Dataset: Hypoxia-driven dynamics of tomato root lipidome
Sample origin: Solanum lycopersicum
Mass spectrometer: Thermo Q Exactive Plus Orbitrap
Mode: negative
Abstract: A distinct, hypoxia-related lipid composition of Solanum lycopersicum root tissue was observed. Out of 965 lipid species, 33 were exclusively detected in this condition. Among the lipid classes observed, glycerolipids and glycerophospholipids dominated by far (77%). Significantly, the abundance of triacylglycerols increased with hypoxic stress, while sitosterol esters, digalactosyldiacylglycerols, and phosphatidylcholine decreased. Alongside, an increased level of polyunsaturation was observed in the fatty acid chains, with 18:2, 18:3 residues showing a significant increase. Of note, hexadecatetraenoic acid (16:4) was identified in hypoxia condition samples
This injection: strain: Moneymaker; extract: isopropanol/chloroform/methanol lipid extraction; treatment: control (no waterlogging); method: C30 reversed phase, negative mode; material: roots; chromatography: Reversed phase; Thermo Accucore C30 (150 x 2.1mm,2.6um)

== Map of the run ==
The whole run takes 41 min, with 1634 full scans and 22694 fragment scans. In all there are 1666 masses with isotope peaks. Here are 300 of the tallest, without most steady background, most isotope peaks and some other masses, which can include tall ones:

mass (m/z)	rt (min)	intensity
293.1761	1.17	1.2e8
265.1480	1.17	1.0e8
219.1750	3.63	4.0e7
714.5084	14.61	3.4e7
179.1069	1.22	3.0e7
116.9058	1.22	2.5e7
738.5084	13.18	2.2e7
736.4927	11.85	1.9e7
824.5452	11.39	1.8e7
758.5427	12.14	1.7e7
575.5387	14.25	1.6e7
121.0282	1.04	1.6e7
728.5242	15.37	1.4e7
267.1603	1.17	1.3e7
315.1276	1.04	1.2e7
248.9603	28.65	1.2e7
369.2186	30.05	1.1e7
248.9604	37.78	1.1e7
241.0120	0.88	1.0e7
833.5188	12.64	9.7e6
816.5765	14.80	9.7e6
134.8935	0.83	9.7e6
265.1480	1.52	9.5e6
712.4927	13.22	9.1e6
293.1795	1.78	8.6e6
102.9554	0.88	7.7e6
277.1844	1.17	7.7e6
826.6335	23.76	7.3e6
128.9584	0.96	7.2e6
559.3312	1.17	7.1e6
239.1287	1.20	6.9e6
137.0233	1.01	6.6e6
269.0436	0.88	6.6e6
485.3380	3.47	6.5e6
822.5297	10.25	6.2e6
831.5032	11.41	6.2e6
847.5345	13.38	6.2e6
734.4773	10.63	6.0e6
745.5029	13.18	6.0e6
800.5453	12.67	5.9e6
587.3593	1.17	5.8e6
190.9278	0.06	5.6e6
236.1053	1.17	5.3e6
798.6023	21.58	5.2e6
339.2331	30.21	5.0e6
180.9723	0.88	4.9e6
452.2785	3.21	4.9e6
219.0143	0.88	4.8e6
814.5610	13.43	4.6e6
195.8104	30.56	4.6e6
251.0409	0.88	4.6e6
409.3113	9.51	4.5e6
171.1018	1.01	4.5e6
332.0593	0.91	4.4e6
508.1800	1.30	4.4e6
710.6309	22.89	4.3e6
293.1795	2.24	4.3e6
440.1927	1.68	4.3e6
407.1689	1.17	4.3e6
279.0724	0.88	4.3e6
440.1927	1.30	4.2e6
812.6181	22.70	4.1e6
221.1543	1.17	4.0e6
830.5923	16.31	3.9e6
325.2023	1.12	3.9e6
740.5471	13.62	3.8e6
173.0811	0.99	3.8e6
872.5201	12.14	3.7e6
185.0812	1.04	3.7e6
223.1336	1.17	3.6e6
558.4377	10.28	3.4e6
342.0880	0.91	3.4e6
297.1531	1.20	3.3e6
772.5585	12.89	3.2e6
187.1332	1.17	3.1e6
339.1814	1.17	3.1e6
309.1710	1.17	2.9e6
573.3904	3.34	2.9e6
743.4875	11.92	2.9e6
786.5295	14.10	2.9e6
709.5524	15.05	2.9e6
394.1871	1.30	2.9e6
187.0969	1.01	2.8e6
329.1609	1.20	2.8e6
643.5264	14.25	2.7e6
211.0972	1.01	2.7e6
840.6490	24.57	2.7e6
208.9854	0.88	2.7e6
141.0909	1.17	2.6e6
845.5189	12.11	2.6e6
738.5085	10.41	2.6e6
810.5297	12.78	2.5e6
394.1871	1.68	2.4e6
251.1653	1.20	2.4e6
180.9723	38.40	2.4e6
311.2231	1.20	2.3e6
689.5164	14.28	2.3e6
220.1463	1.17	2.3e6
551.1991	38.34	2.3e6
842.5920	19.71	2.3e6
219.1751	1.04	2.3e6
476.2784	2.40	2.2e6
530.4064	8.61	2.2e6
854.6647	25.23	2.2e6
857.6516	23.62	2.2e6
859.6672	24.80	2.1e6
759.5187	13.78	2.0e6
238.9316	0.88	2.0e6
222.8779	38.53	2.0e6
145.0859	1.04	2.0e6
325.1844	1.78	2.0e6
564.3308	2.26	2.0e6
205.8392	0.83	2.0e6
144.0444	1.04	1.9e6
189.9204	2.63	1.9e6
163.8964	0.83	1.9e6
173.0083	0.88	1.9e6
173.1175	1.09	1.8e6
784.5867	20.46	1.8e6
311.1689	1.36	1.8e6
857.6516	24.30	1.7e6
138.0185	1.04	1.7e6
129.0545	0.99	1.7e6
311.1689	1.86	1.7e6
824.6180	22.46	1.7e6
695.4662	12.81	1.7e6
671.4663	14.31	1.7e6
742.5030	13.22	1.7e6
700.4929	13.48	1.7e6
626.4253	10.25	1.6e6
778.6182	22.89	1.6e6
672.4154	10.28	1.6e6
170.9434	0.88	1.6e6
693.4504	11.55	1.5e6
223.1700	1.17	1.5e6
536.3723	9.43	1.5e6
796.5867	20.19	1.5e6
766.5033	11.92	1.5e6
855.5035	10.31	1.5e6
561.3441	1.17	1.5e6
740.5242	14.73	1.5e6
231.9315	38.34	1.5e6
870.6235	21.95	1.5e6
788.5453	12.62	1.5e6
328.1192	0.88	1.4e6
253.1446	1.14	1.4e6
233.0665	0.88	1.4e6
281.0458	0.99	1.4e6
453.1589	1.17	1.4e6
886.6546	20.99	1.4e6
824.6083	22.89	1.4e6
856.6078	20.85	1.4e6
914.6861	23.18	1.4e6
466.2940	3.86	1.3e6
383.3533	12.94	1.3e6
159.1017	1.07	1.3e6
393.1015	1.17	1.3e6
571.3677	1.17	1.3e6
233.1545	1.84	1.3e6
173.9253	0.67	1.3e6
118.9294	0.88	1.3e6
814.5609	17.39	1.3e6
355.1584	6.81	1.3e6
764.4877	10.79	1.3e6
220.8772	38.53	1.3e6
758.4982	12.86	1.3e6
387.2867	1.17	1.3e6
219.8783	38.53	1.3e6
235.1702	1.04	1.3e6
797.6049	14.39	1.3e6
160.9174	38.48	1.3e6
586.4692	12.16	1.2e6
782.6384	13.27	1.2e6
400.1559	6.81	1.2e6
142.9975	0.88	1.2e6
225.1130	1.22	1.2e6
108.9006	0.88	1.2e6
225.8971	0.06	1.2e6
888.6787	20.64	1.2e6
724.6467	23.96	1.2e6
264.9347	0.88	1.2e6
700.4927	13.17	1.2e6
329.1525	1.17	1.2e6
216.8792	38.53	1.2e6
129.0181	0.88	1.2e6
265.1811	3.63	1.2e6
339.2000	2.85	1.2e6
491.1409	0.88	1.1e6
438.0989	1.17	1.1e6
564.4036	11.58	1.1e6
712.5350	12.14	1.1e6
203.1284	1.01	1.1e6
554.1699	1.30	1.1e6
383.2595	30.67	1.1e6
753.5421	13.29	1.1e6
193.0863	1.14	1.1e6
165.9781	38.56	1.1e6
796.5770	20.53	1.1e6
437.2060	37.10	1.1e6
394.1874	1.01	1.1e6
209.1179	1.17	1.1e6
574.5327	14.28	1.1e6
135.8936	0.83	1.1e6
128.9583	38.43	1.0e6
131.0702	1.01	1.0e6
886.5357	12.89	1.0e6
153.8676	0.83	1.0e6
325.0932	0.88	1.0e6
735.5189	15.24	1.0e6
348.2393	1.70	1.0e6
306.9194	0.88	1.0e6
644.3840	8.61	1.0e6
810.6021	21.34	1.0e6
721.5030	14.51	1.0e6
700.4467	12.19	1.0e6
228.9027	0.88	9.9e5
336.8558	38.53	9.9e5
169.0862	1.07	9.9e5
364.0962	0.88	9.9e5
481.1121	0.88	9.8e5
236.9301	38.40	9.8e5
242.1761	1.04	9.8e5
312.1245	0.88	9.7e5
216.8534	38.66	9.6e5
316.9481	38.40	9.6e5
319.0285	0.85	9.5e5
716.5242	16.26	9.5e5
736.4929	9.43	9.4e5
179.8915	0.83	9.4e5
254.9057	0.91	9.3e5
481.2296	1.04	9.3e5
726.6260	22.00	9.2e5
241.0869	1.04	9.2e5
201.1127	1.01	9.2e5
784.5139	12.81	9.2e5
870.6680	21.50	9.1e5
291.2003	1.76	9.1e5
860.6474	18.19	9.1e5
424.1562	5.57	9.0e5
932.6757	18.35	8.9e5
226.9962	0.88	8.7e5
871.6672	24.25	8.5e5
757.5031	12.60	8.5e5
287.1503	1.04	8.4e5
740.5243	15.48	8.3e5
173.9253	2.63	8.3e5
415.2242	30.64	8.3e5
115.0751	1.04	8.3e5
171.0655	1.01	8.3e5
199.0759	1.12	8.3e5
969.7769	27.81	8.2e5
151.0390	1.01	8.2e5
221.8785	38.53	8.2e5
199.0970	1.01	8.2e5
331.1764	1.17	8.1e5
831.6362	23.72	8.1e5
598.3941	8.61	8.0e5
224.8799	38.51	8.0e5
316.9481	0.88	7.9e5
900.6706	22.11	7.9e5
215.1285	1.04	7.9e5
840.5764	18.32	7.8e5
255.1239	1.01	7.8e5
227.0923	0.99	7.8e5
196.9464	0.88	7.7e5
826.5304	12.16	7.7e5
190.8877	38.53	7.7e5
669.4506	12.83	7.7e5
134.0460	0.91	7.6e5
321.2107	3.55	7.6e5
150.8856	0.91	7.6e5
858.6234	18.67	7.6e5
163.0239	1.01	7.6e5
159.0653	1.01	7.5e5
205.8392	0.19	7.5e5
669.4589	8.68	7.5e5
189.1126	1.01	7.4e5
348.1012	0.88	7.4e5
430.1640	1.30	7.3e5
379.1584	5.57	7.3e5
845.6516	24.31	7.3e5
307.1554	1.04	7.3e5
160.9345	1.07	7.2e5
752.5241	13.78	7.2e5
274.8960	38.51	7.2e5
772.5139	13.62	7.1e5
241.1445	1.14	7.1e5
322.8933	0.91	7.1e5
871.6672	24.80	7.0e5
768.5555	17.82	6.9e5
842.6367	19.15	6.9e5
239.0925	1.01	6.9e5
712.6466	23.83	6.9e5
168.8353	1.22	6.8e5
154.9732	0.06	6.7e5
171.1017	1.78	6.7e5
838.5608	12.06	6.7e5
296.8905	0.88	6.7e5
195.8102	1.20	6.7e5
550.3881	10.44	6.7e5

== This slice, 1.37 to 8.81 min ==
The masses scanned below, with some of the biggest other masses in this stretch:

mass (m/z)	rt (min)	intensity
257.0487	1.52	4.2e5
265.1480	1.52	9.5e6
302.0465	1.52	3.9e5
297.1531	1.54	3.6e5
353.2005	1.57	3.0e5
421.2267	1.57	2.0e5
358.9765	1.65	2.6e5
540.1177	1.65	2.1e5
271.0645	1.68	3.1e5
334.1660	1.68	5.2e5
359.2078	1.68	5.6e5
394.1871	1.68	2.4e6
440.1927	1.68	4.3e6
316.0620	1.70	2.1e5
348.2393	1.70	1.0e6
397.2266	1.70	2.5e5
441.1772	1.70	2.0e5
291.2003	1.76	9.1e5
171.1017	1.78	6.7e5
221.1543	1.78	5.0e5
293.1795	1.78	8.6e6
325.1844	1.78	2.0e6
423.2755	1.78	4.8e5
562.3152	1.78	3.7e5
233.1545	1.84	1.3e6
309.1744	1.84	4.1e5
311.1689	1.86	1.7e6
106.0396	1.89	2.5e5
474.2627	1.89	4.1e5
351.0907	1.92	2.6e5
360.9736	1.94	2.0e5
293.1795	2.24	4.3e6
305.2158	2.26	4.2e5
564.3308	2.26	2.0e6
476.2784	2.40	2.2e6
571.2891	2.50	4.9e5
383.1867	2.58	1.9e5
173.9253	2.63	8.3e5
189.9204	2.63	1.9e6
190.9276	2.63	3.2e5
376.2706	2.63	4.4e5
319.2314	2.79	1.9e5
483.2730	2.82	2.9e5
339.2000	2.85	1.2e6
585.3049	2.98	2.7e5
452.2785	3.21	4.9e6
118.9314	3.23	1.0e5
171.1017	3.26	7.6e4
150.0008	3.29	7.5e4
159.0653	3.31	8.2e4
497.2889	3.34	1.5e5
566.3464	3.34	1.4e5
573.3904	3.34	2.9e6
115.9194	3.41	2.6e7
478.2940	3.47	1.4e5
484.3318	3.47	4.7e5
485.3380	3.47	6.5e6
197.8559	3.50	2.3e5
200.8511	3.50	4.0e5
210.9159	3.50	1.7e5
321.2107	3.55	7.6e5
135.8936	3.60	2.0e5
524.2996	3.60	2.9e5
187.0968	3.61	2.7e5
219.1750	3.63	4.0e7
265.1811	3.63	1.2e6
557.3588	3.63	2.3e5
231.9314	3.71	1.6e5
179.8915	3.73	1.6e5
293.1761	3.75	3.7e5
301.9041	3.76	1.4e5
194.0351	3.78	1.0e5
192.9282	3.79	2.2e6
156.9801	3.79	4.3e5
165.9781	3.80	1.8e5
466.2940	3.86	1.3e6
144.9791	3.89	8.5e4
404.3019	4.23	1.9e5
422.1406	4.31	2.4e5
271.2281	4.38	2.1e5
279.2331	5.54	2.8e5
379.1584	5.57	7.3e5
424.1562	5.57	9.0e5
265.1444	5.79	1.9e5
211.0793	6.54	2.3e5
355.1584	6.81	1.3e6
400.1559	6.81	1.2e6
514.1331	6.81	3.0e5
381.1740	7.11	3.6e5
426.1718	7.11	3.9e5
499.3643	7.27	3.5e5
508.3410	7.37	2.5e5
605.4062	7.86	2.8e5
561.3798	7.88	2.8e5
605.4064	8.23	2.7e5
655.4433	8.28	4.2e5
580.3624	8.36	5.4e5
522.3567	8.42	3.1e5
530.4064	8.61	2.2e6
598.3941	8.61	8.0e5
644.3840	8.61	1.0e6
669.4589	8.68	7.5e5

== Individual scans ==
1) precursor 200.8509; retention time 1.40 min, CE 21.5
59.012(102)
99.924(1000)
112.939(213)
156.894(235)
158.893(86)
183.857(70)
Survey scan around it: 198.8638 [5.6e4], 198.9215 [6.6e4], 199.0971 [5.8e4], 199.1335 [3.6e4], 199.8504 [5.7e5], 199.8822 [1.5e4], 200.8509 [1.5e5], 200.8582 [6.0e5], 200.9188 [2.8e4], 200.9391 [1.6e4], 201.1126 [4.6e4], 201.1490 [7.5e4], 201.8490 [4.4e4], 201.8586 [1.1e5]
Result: Reads as inorganic or metal-containing ion. A better scan would help confirm this. Confidence 0.78. The spectrum may be mixed.

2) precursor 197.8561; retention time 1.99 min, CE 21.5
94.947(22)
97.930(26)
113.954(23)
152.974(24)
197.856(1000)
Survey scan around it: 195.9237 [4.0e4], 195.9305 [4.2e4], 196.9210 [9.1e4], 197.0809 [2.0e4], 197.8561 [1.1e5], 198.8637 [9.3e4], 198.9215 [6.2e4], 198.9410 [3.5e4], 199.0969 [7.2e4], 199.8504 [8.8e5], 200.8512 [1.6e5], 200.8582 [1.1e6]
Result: Reads as inorganic or metal-containing ion. Confidence 0.65.

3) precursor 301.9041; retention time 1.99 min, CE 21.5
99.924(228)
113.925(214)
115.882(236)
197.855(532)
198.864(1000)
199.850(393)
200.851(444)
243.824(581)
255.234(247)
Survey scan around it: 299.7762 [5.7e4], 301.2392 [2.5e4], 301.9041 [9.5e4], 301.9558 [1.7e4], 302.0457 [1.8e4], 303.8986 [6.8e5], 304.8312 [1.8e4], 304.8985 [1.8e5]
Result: Reads as inorganic or metal-containing ion. Confidence 0.80.

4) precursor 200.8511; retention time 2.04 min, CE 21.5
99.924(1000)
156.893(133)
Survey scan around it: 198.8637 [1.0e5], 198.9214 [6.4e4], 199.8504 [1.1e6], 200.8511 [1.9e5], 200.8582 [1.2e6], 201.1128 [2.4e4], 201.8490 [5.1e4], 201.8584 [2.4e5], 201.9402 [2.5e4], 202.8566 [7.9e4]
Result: Reads as inorganic or metal-containing ion. A better scan would help confirm this. Confidence 0.78. The spectrum may be mixed.

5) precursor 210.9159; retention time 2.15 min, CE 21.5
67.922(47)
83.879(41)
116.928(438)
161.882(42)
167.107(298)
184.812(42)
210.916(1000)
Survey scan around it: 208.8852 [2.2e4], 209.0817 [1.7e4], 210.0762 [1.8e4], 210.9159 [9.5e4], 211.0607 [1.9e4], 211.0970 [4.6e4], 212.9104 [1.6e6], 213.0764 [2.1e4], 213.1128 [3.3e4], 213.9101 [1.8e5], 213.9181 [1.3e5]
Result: Reads as inorganic or metal-containing ion. Confidence 0.65.

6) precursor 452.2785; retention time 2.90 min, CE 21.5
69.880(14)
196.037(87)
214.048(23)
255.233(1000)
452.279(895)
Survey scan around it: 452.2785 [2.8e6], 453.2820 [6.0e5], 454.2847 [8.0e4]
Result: Likely the lipid LPE 16:0 (C21H44NO7P, [M-H]-). Confidence 0.77.
Peak formulas, by exact mass: 196.037 = C5H11NO5P-; 255.233 = C16H31O2- (C5H12NO5P lost); 452.279 = C21H43NO7P- precursor

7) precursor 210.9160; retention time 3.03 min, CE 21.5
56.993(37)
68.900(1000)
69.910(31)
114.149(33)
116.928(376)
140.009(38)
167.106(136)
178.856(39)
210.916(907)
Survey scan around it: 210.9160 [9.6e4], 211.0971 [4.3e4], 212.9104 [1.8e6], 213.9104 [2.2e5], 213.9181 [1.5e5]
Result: Reads as inorganic or metal-containing ion. Confidence 0.80.

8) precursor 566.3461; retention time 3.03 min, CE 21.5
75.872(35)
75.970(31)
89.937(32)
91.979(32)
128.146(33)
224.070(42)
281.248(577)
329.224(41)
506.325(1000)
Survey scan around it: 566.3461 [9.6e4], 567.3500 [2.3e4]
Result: Lipid: LPC 18:1 (C26H52NO7P, [M+HCOO]-).
Peak formulas, by exact mass: 224.070 = C7H15NO5P-; 281.248 = C18H33O2-; 506.325 = C25H49NO7P- (C2H4O2 lost)

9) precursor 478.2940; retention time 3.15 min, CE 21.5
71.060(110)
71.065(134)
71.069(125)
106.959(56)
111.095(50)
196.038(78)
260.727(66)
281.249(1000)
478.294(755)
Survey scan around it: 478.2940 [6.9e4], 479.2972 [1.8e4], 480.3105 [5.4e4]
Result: Fragments are those of a lysophosphatidylethanolamine. Mass fits LPE 18:1, C23H46NO7P, as [M-H]-.
Peak formulas, by exact mass: 196.038 = C5H11NO5P-; 281.249 = C18H33O2- (C5H12NO5P lost); 478.294 = C23H45NO7P- precursor

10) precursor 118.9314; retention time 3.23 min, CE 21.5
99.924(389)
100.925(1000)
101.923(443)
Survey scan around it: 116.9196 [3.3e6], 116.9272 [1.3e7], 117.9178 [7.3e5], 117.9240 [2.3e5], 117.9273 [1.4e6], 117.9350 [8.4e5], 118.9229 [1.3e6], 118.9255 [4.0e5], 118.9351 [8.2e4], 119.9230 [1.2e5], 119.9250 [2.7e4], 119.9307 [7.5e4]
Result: Reads as inorganic or metal-containing ion. Confidence 0.80. The spectrum may be mixed.

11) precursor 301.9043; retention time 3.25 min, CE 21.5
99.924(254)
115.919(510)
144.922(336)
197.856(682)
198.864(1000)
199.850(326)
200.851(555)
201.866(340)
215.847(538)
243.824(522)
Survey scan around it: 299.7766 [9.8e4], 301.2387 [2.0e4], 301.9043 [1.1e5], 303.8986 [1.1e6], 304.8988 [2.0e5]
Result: Reads as inorganic or metal-containing ion. Confidence 0.80.

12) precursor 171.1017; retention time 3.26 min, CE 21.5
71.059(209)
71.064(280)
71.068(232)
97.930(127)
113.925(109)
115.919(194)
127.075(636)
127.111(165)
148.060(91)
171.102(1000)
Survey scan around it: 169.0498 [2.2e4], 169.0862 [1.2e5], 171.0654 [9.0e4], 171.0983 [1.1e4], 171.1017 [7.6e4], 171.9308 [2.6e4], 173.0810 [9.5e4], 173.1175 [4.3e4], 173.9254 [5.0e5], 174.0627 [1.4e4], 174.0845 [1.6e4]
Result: No annotation. The spectrum may be mixed.

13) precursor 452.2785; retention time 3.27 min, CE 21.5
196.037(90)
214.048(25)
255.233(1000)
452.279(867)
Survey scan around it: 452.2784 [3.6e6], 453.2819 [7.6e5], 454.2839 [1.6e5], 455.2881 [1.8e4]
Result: Likely the lipid LPE 16:0 (C21H44NO7P, [M-H]-). Confidence 0.78.
Peak formulas, by exact mass: 196.037 = C5H11NO5P-; 255.233 = C16H31O2- (C5H12NO5P lost); 452.279 = C21H43NO7P- precursor

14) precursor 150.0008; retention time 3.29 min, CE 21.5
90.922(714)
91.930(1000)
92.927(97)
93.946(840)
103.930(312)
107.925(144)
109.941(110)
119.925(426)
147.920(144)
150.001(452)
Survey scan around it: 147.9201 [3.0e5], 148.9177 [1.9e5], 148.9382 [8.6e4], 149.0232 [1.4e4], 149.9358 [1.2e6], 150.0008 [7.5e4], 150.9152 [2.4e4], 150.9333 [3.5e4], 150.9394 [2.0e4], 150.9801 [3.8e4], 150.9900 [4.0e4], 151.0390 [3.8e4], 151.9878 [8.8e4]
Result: Reads as inorganic or metal-containing ion. Confidence 0.80. The spectrum may be mixed.

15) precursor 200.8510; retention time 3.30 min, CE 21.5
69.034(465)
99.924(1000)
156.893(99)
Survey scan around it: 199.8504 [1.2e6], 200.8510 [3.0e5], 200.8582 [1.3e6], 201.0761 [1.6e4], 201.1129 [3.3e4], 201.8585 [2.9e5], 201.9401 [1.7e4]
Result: Reads as inorganic or metal-containing ion. Confidence 0.80. The spectrum may be mixed.

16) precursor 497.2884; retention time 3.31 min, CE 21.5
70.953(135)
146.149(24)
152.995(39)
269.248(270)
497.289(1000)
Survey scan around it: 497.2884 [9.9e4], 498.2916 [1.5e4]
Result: Likely the lipid LPG 17:0 (C23H47O9P, [M-H]-). Confidence 0.75.
Peak formulas, by exact mass: 152.995 = C3H6O5P-; 269.248 = C17H33O2-; 497.289 = C23H46O9P- precursor

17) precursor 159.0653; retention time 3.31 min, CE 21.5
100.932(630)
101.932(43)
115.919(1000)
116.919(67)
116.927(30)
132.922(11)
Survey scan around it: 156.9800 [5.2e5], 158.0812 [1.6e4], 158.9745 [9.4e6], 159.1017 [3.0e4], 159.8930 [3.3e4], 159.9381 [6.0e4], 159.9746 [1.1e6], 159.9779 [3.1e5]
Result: Reads as inorganic or metal-containing ion. Confidence 0.80. The spectrum may be mixed.

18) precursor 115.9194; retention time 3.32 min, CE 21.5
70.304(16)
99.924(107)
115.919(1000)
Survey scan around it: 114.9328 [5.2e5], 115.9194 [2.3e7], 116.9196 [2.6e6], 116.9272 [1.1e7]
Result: Reads as inorganic or metal-containing ion. A better scan would help confirm this. Confidence 0.78.

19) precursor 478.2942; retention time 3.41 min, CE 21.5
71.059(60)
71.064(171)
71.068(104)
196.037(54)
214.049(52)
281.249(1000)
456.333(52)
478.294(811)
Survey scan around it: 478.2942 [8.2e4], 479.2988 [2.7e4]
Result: lysophosphatidylethanolamine; LPE 18:1; C23H46NO7P; [M-H]-.
Peak formulas, by exact mass: 214.049 = C5H13NO6P-; 281.249 = C18H33O2- (C5H12NO5P lost); 478.294 = C23H45NO7P- precursor

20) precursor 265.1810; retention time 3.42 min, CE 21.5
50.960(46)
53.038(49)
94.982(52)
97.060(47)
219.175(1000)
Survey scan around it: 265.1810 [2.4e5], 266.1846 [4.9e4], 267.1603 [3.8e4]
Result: The ion is C16H25O3-. Confidence 0.99.
Peak formulas, by exact mass: 219.175 = C15H23O- (CH2O2 lost)

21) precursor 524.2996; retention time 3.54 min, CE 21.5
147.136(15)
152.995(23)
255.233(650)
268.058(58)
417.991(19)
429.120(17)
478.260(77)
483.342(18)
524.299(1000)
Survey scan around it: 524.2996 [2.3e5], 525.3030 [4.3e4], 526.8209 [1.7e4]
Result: The ion is C24H47NO9P-. Confidence 0.95. Likely class: Glycerophospholipids.
Peak formulas, by exact mass: 255.233 = C16H31O2-; 268.058 = C8H15NO7P-; 524.299 = C24H47NO9P- precursor

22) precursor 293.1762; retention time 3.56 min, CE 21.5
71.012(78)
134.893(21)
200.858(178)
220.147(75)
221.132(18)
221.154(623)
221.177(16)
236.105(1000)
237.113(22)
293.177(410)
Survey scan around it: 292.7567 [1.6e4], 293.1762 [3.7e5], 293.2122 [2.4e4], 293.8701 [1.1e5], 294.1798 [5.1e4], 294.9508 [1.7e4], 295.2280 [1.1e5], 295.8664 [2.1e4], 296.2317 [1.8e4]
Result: The ion is C17H25O4-. Confidence 1.00.
Peak formulas, by exact mass: 221.154 = C14H21O2- (C3H4O2 lost); 236.105 = C13H16O4-•; 293.177 = C17H25O4- precursor

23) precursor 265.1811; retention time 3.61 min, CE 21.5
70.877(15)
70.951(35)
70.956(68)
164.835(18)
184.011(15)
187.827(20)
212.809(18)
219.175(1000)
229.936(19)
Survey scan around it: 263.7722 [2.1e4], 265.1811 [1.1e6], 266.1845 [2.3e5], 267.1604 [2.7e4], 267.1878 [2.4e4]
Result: The ion is C16H25O3-. Confidence 0.92.
Peak formulas, by exact mass: 219.175 = C15H23O- (CH2O2 lost)

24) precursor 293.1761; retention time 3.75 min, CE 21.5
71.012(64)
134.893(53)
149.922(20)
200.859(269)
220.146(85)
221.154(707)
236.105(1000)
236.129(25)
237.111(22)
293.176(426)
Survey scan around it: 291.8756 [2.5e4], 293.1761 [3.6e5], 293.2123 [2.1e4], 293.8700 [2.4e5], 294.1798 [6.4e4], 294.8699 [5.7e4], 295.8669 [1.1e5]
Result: Ion C17H25O4-, likely [M-H]- of C17H26O4; structure open. Confidence 0.97.
Chance of each structure for C17H26O4 [M-H]-: CC(C)(C)C1=CC(O)(CCC(=O)O)C=C(C(C)(C)C)C1=O (36%); CCOC(=O)C1=CC(O)(C(C)(C)C)C(=O)C(C(C)(C)C)=C1 (4%); (3,5-ditert-butyl-4-hydroxyphenyl) 3-hydroxypropanoate, CC(C)(C)c1cc(OC(=O)CCO)cc(C(C)(C)C)c1O (4%); none of these (56%)
Peak formulas, by exact mass: 221.154 = C14H21O2- (C3H4O2 lost); 236.105 = C13H16O4-•; 293.176 = C17H25O4- precursor

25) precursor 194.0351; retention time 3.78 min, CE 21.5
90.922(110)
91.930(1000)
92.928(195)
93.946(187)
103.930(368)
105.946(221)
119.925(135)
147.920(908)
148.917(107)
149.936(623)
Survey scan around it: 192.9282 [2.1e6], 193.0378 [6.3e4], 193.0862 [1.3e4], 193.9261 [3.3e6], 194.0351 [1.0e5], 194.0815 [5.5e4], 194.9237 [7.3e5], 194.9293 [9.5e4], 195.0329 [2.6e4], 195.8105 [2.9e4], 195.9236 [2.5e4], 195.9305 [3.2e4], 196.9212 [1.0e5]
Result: Reads as inorganic or metal-containing ion. Confidence 0.80. The spectrum may be mixed.

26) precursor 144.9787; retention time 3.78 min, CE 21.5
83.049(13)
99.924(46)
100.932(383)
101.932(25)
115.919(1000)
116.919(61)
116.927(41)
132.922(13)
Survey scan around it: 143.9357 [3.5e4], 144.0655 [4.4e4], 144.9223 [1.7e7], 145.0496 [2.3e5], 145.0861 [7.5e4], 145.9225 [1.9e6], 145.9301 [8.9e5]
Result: Reads as inorganic or metal-containing ion. Confidence 0.80. The spectrum may be mixed.

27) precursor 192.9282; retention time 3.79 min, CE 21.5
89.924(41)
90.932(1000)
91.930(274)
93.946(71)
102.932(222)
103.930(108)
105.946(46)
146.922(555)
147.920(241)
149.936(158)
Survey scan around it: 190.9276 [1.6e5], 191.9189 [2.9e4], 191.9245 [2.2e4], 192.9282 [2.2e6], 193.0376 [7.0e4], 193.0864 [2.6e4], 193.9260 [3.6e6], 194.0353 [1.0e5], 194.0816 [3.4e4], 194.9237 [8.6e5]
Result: Reads as inorganic or metal-containing ion. Confidence 0.80.

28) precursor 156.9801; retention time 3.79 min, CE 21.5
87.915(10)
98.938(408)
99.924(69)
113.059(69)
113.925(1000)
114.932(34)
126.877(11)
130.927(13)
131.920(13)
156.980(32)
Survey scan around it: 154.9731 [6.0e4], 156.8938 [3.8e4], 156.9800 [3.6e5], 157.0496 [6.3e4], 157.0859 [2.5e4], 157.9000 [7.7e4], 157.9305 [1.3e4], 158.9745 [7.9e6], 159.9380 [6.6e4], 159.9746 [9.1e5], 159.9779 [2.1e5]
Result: Reads as inorganic or metal-containing ion. Confidence 0.80.

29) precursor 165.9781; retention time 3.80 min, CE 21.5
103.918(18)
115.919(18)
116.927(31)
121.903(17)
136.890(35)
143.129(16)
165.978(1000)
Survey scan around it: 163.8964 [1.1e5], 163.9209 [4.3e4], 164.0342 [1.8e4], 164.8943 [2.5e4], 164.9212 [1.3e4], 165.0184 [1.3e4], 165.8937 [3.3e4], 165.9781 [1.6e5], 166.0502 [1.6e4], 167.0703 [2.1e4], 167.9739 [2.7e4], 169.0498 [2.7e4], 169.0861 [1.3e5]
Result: Reads as inorganic or metal-containing ion. Confidence 0.80.

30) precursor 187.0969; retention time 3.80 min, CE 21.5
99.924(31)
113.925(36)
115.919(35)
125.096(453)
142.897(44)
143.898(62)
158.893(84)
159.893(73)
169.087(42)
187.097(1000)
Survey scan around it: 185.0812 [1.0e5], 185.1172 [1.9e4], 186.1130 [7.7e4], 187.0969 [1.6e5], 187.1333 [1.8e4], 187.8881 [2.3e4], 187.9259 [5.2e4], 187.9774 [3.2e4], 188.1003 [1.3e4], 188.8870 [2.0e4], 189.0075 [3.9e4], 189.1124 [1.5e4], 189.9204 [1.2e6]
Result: Reads as inorganic or metal-containing ion. A better scan would help confirm this. Confidence 0.78.

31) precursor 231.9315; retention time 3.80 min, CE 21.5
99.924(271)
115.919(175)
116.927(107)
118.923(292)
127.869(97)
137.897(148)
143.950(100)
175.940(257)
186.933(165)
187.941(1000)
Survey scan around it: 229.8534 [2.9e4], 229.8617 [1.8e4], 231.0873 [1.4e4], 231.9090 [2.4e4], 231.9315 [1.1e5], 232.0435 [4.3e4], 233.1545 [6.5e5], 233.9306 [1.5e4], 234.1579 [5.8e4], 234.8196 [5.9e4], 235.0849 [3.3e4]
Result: Reads as inorganic or metal-containing ion. Confidence 0.80.

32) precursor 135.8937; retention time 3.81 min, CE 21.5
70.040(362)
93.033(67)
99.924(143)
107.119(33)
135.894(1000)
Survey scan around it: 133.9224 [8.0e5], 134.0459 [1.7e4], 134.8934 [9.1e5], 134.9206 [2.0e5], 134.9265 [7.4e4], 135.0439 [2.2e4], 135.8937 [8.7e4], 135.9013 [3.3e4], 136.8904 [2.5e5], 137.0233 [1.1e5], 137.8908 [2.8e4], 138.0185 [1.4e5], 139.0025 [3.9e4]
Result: Reads as inorganic or metal-containing ion. A better scan would help confirm this. Confidence 0.78.

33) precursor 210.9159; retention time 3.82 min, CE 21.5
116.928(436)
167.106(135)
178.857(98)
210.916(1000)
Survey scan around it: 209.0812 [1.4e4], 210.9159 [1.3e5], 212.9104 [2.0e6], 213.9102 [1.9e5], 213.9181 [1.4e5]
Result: Reads as inorganic or metal-containing ion. Confidence 0.80.

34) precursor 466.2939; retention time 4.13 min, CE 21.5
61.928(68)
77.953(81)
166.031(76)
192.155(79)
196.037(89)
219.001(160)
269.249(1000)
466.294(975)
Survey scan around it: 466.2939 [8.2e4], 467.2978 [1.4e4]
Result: [M-H]- of LPE 17:0, C22H46NO7P (rule-based lipid annotation).
Peak formulas, by exact mass: 269.249 = C17H33O2- (C5H12NO5P lost); 466.294 = C22H45NO7P- precursor

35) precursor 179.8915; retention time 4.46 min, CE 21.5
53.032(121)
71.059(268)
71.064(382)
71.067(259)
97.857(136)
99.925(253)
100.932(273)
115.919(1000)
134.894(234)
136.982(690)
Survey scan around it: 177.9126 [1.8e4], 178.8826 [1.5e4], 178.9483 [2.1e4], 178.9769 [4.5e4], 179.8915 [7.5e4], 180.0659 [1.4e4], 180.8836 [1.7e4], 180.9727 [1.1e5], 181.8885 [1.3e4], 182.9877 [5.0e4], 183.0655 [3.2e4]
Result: Reads as inorganic or metal-containing ion. Confidence 0.80.

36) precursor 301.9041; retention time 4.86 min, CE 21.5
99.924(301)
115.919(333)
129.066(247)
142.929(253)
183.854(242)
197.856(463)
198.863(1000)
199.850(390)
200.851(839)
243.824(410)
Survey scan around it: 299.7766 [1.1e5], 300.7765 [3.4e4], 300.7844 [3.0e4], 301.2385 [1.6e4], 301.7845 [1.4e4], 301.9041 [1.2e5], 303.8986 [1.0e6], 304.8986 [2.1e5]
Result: Reads as inorganic or metal-containing ion. Confidence 0.80.

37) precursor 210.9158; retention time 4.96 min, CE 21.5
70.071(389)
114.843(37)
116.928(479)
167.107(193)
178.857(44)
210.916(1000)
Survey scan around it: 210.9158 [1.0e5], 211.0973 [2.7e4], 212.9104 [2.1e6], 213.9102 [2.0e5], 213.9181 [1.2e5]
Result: Reads as inorganic or metal-containing ion. A better scan would help confirm this. Confidence 0.78.

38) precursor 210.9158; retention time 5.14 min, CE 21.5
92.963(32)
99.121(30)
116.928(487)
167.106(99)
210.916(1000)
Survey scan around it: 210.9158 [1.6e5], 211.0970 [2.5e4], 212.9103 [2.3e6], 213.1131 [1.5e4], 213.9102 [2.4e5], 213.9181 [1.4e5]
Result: Reads as inorganic or metal-containing ion. Confidence 0.65.

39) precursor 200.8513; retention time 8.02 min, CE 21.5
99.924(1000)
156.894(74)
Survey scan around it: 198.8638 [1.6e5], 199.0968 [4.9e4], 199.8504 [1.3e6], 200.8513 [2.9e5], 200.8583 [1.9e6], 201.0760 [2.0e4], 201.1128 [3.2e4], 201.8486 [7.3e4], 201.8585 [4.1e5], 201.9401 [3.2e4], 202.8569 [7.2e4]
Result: Reads as inorganic or metal-containing ion. A better scan would help confirm this. Confidence 0.78. The spectrum may be mixed.

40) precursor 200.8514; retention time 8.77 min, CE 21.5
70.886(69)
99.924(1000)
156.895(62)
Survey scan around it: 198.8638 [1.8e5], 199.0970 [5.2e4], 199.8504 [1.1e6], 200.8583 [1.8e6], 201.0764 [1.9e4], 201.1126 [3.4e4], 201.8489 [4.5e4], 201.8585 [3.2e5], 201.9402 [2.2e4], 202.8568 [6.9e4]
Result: Reads as inorganic or metal-containing ion. A better scan would help confirm this. Confidence 0.78. The spectrum may be mixed.

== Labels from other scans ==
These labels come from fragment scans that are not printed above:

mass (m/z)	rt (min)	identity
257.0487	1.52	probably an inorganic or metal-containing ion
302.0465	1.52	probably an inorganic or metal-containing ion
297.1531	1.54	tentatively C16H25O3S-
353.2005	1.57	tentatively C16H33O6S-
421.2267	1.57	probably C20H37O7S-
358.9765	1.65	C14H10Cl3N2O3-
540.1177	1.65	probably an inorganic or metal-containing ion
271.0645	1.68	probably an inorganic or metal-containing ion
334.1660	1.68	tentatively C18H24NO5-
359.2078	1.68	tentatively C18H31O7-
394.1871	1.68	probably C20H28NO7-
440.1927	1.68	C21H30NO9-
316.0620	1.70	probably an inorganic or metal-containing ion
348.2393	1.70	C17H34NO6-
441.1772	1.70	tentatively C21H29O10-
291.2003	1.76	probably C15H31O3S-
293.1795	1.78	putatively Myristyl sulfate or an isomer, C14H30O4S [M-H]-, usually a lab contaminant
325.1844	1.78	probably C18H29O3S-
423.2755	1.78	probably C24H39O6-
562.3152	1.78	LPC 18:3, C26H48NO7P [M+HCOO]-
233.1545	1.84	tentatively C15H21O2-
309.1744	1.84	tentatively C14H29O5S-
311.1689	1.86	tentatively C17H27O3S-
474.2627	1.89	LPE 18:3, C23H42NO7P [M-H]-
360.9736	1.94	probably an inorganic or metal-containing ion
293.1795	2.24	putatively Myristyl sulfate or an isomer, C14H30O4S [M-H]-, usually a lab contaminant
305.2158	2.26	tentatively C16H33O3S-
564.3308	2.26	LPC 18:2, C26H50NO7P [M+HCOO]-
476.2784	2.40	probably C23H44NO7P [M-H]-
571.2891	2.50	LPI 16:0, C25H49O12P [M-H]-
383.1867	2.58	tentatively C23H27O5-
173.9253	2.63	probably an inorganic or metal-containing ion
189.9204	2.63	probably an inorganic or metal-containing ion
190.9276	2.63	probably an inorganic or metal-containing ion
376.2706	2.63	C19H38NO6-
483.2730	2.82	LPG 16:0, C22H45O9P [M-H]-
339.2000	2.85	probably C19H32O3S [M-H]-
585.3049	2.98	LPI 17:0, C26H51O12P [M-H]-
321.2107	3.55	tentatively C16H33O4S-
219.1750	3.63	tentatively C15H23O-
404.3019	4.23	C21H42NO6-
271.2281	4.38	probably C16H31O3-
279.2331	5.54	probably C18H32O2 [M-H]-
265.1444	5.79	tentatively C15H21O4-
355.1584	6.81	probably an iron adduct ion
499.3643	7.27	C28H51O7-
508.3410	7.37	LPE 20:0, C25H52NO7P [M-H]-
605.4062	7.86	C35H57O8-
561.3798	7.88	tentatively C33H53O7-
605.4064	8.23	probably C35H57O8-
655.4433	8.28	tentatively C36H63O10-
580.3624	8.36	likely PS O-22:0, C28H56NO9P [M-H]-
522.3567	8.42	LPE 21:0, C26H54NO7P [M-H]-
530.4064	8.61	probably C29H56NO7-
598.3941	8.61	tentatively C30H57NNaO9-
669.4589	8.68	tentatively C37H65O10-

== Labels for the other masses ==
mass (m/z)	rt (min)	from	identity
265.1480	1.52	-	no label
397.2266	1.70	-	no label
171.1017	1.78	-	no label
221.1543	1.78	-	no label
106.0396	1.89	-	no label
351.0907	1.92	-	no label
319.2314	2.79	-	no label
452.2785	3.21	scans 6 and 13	likely LPE 16:0, C21H44NO7P [M-H]-
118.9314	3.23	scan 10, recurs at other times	probably an inorganic or metal-containing ion (perhaps background, or a peak's tail)
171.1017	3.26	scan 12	no label
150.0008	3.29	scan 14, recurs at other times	probably an inorganic or metal-containing ion (perhaps background, or a peak's tail)
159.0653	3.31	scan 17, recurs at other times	probably an inorganic or metal-containing ion (perhaps background, or a peak's tail)
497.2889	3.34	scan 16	likely LPG 17:0, C23H47O9P [M-H]-
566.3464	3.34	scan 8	LPC 18:1, C26H52NO7P [M+HCOO]-
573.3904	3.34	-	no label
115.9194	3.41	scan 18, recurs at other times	probably an inorganic or metal-containing ion (perhaps background, or a peak's tail)
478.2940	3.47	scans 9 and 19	LPE 18:1, C23H46NO7P [M-H]-
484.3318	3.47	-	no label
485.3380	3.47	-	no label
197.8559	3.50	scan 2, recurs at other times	probably an inorganic or metal-containing ion (perhaps background, or a peak's tail)
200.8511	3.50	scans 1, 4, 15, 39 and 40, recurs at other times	probably an inorganic or metal-containing ion (perhaps background, or a peak's tail)
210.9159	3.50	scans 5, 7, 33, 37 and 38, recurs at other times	probably an inorganic or metal-containing ion (perhaps background, or a peak's tail)
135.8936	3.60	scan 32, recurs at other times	probably an inorganic or metal-containing ion (perhaps background, or a peak's tail)
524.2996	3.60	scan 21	C24H47NO9P-
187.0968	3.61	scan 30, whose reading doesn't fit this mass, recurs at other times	no label (perhaps background, or a peak's tail)
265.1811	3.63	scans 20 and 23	C16H25O3-
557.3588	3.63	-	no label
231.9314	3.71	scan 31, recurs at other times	probably an inorganic or metal-containing ion (perhaps background, or a peak's tail)
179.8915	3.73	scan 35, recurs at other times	probably an inorganic or metal-containing ion (perhaps background, or a peak's tail)
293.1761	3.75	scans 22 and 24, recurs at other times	probably C17H26O4 [M-H]- (perhaps background, or a peak's tail)
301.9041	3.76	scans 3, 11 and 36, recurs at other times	probably an inorganic or metal-containing ion (perhaps background, or a peak's tail)
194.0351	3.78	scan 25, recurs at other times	probably an inorganic or metal-containing ion (perhaps background, or a peak's tail)
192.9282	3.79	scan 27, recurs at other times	probably an inorganic or metal-containing ion (perhaps background, or a peak's tail)
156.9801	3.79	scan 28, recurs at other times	probably an inorganic or metal-containing ion (perhaps background, or a peak's tail)
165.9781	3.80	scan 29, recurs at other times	probably an inorganic or metal-containing ion (perhaps background, or a peak's tail)
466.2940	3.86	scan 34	LPE 17:0, C22H46NO7P [M-H]-
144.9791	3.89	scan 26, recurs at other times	probably an inorganic or metal-containing ion (perhaps background, or a peak's tail)
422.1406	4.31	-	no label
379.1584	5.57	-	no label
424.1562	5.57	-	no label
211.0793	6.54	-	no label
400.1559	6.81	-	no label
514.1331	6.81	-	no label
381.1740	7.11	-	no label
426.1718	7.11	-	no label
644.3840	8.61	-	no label